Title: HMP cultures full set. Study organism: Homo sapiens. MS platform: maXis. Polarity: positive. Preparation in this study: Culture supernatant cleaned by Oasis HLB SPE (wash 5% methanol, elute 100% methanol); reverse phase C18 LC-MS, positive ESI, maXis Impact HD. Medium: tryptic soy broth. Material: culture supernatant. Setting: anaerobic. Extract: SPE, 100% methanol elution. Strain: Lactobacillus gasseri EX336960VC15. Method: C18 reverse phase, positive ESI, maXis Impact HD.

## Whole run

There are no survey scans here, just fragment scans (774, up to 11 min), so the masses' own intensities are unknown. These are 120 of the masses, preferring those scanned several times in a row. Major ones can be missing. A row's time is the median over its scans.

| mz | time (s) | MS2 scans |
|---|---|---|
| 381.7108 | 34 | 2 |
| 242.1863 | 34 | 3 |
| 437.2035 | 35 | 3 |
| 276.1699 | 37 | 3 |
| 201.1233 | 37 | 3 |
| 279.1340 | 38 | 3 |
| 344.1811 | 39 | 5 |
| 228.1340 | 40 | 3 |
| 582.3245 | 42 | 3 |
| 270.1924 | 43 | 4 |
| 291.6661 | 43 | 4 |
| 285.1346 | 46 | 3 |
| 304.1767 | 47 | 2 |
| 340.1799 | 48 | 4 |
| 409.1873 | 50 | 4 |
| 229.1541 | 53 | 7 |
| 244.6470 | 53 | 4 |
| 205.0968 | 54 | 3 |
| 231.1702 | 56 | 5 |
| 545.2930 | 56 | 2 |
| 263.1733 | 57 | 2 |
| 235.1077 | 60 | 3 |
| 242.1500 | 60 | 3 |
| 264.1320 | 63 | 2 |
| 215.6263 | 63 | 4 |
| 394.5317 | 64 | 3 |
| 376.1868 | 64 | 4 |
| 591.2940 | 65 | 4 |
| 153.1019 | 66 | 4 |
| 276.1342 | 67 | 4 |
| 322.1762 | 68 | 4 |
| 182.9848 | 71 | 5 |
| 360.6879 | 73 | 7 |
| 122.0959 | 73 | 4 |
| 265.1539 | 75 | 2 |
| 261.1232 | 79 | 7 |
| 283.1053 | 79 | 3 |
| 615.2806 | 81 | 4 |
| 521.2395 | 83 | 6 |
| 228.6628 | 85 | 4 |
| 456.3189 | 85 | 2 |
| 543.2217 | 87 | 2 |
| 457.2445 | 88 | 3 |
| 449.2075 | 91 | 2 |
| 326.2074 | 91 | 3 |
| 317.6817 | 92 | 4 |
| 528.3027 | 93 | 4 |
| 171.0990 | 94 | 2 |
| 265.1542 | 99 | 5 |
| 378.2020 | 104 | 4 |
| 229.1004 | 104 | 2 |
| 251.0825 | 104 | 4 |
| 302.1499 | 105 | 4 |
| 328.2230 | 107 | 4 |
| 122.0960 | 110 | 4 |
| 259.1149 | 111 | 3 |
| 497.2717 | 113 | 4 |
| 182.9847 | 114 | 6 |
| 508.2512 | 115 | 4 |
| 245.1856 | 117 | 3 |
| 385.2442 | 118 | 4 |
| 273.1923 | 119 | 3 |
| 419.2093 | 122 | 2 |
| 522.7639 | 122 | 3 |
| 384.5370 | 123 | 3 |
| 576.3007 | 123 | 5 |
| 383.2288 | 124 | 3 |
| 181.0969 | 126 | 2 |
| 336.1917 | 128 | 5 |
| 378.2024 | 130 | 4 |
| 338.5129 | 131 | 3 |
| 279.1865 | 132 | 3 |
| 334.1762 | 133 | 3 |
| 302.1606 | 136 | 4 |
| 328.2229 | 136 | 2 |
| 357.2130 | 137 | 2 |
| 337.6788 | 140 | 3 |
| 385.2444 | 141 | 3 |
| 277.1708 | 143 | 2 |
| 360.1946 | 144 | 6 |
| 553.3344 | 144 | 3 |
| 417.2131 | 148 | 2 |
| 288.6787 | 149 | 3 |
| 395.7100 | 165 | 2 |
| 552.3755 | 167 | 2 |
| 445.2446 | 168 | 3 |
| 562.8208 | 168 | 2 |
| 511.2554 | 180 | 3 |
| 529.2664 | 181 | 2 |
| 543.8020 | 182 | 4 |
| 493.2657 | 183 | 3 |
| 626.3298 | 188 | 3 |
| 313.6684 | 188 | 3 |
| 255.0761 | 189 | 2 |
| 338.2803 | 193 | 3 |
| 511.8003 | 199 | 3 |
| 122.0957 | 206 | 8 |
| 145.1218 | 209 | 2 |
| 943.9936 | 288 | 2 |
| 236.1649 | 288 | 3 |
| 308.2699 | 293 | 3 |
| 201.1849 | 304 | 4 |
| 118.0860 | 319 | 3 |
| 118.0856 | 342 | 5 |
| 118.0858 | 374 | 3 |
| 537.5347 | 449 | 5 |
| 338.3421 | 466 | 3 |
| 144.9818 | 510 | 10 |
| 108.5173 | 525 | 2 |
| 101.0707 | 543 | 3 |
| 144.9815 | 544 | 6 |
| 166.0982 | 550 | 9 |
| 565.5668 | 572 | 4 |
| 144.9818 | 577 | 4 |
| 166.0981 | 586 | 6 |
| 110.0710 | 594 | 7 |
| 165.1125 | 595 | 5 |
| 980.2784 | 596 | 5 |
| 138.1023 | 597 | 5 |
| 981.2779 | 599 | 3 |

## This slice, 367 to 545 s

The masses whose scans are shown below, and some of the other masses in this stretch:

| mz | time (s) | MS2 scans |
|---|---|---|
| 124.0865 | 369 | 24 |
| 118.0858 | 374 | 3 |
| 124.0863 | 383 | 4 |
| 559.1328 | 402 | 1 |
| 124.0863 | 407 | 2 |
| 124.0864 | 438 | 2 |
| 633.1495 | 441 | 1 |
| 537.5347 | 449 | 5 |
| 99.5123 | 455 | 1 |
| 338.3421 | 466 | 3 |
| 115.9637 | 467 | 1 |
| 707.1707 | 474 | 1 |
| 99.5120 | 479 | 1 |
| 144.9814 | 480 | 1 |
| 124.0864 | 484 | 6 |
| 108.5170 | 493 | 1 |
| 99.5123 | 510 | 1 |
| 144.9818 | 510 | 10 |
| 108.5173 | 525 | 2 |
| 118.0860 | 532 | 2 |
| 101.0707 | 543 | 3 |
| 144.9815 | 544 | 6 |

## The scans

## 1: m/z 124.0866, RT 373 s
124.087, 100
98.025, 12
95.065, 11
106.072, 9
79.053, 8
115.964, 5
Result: C6H10N3+; most likely C6H9N3 as [M+H]+. No structure assigned.

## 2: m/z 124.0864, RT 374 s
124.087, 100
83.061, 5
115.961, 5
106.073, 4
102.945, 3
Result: The ion is C6H10N3+.

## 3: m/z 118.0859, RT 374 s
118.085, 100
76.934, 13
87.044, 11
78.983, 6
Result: The ion is C5H12NO2+.

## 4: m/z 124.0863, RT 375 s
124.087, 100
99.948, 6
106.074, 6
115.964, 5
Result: Ion formula probably C6H10N3+.

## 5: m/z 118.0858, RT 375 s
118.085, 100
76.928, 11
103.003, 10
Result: The ion is C5H12NO2+. A better scan would help confirm this.

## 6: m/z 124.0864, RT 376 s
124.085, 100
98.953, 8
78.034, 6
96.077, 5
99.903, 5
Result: Ion formula probably C6H10N3+.

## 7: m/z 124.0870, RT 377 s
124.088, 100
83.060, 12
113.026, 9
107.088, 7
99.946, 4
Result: The ion is C6H10N3+.

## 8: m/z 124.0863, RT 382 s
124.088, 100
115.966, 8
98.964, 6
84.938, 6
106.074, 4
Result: Ion formula probably C6H10N3+.

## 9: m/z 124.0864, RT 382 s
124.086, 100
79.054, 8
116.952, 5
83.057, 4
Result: The ion is C6H10N3+.

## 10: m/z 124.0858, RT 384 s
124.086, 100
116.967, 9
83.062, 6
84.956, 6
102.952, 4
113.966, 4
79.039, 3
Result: Ion formula probably C6H10N3+. A better scan would help confirm this.

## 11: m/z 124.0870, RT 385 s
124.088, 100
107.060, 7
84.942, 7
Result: C6H10N3+; most likely C6H9N3 as [M+H]+. No structure assigned. A better scan would help confirm this.
Peak assignments:
- 124.088 precursor
- 107.060 C6H7N2+ (NH3 lost)
Chance of each structure for C6H9N3 [M+H]+:
- 2-amino-4,6-dimethylpyrimidine, Cc1cc(C)nc(N)n1 0.28
- benzene-1,3,5-triamine, Nc1cc(N)cc(N)c1 0.03
- not listed 0.69

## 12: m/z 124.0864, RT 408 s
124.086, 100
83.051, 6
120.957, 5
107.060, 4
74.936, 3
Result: C6H10N3+; most likely C6H9N3 as [M+H]+. No structure assigned.

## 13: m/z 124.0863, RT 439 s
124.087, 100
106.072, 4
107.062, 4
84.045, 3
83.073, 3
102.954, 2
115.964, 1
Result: Ion formula probably C6H10N3+.

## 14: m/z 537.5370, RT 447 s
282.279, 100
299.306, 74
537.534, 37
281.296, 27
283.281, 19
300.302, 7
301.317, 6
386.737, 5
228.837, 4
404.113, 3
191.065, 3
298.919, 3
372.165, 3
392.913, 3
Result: Tentatively N-[2-(hexadecanoylamino)ethyl]hexadecanamide, CCCCCCCCCCCCCCCC(=O)NCCNC(=O)CCCCCCCCCCCCCCC or a related isomer (C34H68N2O2, [M+H]+). Class: Fatty Acyls. A better scan would help confirm this.
Peak assignments:
- 537.534 precursor
- 299.306 C18H39N2O+
- 282.279 C18H36NO+
- 281.296 C18H37N2+

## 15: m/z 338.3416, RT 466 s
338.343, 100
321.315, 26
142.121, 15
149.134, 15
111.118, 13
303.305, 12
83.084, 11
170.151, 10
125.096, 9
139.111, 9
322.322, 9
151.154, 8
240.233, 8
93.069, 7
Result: A weak lead: FA 22:1 amide, C22H43NO, [M+H]+.

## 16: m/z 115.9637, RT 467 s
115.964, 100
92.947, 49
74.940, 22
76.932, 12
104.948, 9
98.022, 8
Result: Likely inorganic or metal-containing ion. A better scan would help confirm this.

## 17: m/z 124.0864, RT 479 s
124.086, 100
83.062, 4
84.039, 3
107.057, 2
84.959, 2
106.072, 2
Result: The ion is C6H10N3+.

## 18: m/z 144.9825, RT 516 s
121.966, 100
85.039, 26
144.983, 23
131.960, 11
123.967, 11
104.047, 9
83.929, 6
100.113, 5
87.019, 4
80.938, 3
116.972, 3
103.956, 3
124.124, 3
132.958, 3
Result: Likely inorganic or metal-containing ion.

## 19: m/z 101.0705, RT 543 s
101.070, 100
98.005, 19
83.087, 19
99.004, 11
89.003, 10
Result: The ion is C4H9N2O+. A better scan would help confirm this.

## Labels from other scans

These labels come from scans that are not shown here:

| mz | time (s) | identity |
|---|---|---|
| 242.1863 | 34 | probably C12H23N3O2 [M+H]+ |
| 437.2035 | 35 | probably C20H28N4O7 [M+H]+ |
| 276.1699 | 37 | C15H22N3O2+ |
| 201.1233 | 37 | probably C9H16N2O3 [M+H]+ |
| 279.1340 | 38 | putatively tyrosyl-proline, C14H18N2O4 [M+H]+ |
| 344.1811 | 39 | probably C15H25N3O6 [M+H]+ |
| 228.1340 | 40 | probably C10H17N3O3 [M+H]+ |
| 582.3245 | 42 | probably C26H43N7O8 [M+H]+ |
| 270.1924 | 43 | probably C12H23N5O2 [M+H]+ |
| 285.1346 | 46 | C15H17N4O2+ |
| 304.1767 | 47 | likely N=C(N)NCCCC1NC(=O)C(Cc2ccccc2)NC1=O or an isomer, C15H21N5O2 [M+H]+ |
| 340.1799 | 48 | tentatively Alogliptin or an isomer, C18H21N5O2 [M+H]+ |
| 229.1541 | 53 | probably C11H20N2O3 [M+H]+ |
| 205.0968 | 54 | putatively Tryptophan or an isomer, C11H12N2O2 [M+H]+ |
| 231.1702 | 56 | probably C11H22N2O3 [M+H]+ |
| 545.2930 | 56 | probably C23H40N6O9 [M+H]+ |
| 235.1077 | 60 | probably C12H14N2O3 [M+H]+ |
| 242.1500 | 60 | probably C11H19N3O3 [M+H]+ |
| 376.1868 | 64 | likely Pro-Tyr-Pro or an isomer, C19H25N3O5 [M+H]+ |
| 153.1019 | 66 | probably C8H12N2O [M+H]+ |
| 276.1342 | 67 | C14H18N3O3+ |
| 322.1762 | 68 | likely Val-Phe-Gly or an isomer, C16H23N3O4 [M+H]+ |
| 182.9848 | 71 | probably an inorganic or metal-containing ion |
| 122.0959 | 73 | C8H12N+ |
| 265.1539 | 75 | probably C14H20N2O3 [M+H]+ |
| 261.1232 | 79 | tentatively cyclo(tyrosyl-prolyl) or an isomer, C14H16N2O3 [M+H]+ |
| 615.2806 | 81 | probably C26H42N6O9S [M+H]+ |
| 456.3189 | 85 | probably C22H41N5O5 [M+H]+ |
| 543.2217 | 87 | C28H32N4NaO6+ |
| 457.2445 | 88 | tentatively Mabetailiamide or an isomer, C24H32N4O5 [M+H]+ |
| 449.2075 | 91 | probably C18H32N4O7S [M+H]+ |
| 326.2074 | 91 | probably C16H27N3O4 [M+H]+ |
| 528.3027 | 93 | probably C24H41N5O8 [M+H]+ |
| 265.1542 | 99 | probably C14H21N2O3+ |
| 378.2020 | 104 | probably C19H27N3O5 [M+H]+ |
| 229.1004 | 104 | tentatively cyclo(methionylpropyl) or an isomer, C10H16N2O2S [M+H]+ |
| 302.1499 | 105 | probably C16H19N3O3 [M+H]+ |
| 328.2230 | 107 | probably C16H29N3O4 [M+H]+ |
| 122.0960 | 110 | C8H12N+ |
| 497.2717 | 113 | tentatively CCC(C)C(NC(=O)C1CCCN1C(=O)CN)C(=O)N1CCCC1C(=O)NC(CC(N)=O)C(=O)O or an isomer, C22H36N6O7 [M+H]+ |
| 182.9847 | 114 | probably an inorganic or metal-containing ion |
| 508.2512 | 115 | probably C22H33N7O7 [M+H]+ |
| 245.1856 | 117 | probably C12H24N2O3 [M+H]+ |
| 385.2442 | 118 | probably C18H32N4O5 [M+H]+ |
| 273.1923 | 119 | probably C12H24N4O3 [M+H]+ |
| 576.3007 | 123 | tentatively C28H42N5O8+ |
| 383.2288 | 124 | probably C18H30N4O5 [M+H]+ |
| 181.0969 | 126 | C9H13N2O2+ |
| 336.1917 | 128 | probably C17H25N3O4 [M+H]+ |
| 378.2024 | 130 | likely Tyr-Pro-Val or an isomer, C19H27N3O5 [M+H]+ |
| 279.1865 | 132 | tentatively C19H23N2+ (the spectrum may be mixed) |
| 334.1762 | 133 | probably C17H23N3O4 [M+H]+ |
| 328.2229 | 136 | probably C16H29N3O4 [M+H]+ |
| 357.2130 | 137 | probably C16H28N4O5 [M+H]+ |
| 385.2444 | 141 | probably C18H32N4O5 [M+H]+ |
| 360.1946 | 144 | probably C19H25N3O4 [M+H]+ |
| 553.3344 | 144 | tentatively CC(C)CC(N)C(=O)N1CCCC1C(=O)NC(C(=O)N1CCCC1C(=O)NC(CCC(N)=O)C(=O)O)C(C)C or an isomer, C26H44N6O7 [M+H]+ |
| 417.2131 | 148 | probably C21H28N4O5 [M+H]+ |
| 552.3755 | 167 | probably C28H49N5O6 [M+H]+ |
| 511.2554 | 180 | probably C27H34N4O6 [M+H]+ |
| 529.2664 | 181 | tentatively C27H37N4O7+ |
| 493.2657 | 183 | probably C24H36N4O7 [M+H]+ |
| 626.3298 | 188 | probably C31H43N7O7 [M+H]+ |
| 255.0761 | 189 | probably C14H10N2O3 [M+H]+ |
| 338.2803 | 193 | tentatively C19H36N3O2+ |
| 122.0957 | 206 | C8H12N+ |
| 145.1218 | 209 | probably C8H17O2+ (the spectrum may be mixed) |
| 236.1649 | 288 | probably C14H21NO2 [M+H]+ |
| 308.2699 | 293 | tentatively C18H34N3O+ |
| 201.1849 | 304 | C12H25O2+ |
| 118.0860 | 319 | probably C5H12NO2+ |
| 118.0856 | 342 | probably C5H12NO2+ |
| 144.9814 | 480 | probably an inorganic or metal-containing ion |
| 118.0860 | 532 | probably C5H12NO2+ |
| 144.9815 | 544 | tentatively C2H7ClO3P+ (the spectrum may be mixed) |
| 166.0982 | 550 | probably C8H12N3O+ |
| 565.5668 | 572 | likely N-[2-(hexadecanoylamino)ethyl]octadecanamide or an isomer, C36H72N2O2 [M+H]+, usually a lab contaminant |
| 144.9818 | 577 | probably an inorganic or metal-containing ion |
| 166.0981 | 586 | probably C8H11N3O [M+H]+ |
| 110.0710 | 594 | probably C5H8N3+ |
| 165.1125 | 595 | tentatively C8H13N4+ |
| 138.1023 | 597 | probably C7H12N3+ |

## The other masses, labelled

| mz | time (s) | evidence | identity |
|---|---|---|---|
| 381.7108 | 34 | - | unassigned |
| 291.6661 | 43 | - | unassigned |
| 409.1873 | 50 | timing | probably [2M+H]+ of the molecule that gives 205.0968 (putatively Tryptophan or an isomer) |
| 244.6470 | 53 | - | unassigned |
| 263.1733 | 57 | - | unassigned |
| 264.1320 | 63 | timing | probably [M+Na]+ of the molecule that gives 242.1500 (C11H19N3O3) |
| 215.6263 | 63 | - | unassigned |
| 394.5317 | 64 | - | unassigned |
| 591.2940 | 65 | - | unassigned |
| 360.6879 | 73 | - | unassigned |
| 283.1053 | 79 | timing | probably [M+Na]+ of the molecule that gives 261.1232 (tentatively cyclo(tyrosyl-prolyl) or an isomer) |
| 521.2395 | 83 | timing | probably [2M+H]+ of the molecule that gives 261.1232 (tentatively cyclo(tyrosyl-prolyl) or an isomer) |
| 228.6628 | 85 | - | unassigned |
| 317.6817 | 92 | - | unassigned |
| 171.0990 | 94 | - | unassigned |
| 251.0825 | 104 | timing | probably [M+Na]+ of the molecule that gives 229.1004 (tentatively cyclo(methionylpropyl) or an isomer) |
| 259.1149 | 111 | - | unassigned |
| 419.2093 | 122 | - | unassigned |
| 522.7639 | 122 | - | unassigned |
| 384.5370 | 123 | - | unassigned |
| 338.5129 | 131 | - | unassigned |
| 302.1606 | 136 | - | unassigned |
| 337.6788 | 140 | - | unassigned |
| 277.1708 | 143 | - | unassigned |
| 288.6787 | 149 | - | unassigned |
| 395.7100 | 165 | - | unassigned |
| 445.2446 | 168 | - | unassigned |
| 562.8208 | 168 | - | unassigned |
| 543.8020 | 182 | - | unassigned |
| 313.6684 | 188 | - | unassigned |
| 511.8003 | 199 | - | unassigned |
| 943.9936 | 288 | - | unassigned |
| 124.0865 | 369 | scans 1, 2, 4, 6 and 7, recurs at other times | probably C6H9N3 [M+H]+ (perhaps background, or a peak's tail) |
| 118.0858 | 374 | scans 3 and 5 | probably C5H12NO2+ |
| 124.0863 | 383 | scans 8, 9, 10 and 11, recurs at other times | probably C6H9N3 [M+H]+ (perhaps background, or a peak's tail) |
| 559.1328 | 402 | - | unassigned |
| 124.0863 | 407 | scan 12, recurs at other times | probably C6H9N3 [M+H]+ (perhaps background, or a peak's tail) |
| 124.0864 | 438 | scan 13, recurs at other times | tentatively C6H10N3+ (perhaps background, or a peak's tail) |
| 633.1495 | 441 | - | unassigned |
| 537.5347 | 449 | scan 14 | tentatively N-[2-(hexadecanoylamino)ethyl]hexadecanamide or an isomer, C34H68N2O2 [M+H]+, usually a lab contaminant |
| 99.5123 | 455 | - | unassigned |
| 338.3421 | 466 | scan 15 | tentatively FA 22:1 amide, C22H43NO [M+H]+, usually a lab contaminant |
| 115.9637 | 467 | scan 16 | probably an inorganic or metal-containing ion |
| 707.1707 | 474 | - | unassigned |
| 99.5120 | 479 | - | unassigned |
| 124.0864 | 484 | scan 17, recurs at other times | probably C6H10N3+ (perhaps background, or a peak's tail) |
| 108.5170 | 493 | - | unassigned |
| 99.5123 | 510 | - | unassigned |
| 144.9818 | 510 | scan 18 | probably an inorganic or metal-containing ion |
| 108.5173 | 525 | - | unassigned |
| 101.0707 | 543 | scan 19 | probably C4H9N2O+ |
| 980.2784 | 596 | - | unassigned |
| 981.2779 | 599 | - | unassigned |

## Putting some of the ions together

- At 54 s, 2 masses probably come from one molecule, putatively Tryptophan or an isomer (C11H12N2O2): 205.0968 [M+H]+ and 409.1873 [2M+H]+.
- At 60 s, 2 masses probably come from one molecule, C11H19N3O3: 242.1500 [M+H]+ and 264.1320 [M+Na]+.
- At 79 s, 3 masses probably come from one molecule, tentatively cyclo(tyrosyl-prolyl) or an isomer (C14H16N2O3): 261.1232 [M+H]+, 283.1053 [M+Na]+ and 521.2395 [2M+H]+.
- At 104 s, 2 masses probably come from one molecule, tentatively cyclo(methionylpropyl) or an isomer (C10H16N2O2S): 229.1004 [M+H]+ and 251.0825 [M+Na]+.